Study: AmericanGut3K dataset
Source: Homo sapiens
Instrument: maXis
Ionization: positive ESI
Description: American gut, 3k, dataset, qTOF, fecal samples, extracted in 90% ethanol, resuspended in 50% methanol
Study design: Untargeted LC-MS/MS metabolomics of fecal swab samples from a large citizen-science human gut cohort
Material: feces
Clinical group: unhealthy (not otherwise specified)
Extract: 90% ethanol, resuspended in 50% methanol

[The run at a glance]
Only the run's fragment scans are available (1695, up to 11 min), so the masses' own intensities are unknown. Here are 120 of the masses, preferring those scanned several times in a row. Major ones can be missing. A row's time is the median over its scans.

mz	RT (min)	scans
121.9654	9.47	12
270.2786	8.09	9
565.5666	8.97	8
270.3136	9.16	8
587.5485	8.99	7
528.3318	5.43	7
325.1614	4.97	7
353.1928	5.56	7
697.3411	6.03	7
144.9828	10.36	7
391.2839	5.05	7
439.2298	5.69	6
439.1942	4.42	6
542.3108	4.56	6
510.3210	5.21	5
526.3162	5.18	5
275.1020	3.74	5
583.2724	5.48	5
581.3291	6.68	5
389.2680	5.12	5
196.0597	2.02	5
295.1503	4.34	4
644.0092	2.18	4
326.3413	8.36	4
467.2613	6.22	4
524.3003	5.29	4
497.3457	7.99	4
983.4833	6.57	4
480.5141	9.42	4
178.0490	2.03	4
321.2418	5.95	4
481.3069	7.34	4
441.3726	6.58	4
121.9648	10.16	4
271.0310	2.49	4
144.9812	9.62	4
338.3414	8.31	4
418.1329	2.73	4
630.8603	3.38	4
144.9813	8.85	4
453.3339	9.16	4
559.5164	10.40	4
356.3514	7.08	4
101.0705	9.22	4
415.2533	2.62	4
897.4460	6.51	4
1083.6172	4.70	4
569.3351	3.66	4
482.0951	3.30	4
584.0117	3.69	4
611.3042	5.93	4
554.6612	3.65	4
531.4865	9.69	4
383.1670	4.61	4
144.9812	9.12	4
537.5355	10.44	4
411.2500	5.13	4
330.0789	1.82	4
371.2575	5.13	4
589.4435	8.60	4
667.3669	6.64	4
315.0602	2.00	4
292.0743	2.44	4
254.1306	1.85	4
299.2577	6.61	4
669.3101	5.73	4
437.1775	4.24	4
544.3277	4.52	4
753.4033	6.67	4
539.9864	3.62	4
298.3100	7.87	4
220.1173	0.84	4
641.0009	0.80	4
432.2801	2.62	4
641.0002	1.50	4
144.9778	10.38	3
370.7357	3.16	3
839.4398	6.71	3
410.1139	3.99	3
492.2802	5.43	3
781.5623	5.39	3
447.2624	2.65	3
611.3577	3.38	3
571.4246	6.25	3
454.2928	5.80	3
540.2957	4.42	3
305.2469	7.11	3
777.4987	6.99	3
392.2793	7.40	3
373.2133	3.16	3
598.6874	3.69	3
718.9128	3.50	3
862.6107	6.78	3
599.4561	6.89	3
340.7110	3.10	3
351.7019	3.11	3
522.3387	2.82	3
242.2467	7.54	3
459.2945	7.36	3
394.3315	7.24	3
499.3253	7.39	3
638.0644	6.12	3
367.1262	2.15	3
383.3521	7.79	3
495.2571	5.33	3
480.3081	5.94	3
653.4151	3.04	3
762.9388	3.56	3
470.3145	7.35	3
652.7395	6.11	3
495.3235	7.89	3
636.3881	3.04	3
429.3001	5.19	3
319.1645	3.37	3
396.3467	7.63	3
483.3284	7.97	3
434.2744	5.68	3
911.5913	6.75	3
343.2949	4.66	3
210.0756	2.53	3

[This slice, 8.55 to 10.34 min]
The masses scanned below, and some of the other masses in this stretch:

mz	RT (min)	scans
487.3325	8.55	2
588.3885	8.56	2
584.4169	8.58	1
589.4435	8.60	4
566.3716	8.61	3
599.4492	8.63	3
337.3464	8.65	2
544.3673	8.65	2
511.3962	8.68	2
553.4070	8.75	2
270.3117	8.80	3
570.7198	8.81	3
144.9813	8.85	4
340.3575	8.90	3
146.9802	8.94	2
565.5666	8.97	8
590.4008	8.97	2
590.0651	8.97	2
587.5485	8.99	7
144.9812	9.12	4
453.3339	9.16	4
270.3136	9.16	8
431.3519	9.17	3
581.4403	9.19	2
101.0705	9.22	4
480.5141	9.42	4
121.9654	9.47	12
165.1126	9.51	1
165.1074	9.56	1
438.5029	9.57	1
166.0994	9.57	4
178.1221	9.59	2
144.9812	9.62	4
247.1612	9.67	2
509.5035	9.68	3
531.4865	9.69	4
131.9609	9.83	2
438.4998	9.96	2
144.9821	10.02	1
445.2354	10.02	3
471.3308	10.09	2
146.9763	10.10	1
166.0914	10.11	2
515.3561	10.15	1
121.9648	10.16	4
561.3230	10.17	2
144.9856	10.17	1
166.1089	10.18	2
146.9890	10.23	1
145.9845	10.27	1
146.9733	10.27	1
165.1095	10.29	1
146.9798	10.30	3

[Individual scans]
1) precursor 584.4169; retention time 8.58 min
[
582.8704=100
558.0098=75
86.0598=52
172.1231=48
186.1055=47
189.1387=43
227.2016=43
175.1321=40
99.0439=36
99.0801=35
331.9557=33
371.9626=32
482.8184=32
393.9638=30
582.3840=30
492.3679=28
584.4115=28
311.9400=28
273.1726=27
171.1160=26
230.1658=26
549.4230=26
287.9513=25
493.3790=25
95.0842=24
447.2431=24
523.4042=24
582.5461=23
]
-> Small ions: 171.1160 C13H15+, 99.0801 C6H11O+, 99.0439 C5H7O2+, 86.0598 C4H8NO+. No formula scored well. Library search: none.

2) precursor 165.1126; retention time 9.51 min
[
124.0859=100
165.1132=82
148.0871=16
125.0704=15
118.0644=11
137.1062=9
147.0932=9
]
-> Ion formula probably C8H13N4+. A better scan would help confirm this. Confidence 0.79.
Fragment ions: m/z 124.0859 C6H10N3+ | m/z 148.0871 C8H10N3+ | m/z 165.1132 precursor

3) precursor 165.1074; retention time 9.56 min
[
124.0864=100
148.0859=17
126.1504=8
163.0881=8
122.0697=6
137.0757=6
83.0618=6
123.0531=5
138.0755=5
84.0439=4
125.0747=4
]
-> No formula scored well. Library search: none.

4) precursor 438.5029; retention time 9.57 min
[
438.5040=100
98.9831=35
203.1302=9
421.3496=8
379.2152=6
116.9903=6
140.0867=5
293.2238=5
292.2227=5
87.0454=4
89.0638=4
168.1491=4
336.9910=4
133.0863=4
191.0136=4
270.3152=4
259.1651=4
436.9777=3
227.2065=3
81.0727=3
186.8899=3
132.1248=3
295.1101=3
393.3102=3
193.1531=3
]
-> Reads as inorganic or metal-containing ion. A better scan would help confirm this. Confidence 0.58.

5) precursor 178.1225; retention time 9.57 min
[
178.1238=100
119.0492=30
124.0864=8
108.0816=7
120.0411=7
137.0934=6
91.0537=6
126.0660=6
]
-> Neutral losses: C3H9N to 119.0492. Small ions: 124.0864 C6H10N3+, 91.0537 C7H7+. Possible markers: 91.0537 (benzyl or tropylium). Candidate ion formulas, none certain: C11H16NO+, score 0.33. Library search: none.

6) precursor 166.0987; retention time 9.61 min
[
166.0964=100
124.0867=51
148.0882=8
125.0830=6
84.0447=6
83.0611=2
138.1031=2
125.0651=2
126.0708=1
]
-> Neutral losses: H2O to 148.0882. Small ions: 84.0447 C4H6NO+. No formula scored well. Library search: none.

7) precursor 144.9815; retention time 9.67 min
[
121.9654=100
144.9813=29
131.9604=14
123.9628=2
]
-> Reads as inorganic or metal-containing ion. Confidence 0.80.

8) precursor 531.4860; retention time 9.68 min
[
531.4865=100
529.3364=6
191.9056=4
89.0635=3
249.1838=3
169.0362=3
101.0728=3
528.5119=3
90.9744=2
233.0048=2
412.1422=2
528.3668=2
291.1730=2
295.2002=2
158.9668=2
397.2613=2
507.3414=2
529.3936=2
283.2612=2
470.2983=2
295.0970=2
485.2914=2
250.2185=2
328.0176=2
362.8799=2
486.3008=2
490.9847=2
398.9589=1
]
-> Ion formula probably C32H64N2NaO2+. This ion alone may not settle the call.

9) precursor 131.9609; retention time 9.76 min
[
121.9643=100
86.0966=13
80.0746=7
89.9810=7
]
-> Reads as inorganic or metal-containing ion. Confidence 0.65.

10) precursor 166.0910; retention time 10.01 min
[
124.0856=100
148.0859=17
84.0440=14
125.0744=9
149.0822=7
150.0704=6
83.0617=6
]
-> No formula scored well. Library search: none.

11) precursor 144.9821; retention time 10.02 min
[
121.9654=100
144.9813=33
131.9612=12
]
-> Reads as inorganic or metal-containing ion. Confidence 0.80.

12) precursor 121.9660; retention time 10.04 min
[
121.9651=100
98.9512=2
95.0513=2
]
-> Reads as inorganic or metal-containing ion. A better scan would help confirm this. Confidence 0.66.

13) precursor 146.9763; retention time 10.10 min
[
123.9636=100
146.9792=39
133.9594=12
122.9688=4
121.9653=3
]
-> Reads as inorganic or metal-containing ion. Confidence 0.80.

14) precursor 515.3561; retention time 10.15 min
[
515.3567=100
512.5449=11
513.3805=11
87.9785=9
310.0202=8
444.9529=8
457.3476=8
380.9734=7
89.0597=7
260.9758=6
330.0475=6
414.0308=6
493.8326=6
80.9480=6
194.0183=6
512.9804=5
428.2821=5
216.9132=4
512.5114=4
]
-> Ion formula probably C28H51O8+. A better scan would help confirm this.

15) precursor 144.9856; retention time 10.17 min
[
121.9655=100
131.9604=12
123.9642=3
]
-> Reads as inorganic or metal-containing ion. A better scan would help confirm this. Confidence 0.77.

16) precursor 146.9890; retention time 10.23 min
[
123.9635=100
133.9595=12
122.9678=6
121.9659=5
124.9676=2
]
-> Reads as inorganic or metal-containing ion. Confidence 0.80.

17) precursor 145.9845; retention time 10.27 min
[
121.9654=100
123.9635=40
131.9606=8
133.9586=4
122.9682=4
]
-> Reads as inorganic or metal-containing ion. Confidence 0.80.

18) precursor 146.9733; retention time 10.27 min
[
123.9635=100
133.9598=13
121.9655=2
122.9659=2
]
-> Reads as inorganic or metal-containing ion. Confidence 0.80.

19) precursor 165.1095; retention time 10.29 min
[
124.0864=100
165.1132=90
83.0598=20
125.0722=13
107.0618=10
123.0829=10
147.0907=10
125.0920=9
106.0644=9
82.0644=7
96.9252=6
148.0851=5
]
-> Small ions: 83.0598 C4H7N2+, 82.0644 C5H8N+. No formula scored well. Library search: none.

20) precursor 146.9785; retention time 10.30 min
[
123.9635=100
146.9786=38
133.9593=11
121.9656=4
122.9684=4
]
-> Reads as inorganic or metal-containing ion. Confidence 0.80.

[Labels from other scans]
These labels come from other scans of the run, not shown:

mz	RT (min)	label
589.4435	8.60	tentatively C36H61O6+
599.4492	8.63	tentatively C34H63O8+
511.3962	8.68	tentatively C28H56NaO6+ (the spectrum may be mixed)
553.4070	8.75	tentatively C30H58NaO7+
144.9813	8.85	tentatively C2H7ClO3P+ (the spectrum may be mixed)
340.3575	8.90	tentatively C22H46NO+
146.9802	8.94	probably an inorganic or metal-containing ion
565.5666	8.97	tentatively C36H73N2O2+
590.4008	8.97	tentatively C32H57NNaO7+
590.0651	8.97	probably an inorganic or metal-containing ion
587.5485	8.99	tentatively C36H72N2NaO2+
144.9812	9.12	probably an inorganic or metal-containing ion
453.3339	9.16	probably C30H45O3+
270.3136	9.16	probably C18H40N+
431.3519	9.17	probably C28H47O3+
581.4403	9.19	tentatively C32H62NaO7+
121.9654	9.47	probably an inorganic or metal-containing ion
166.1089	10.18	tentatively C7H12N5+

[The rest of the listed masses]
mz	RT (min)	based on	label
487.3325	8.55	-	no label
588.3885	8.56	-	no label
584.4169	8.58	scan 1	no label
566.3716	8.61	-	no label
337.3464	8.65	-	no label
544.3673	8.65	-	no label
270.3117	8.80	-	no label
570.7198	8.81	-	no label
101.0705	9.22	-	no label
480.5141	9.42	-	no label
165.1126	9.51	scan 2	tentatively C8H13N4+
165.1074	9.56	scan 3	no label
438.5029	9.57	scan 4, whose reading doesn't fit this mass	no label
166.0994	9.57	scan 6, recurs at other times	no label (perhaps background, or a peak's tail)
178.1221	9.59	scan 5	no label
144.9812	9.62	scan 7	probably an inorganic or metal-containing ion
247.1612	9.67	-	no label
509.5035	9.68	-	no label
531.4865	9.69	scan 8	tentatively C32H64N2NaO2+
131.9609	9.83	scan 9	probably an inorganic or metal-containing ion
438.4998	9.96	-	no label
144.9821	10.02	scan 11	probably an inorganic or metal-containing ion
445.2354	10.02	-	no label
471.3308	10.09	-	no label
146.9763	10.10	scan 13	probably an inorganic or metal-containing ion
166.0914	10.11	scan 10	no label
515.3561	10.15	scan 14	tentatively C28H51O8+
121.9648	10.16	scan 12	probably an inorganic or metal-containing ion
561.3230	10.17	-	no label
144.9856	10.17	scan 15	probably an inorganic or metal-containing ion
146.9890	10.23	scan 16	probably an inorganic or metal-containing ion
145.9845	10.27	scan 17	probably an inorganic or metal-containing ion
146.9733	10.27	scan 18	probably an inorganic or metal-containing ion
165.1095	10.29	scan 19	no label
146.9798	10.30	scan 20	probably an inorganic or metal-containing ion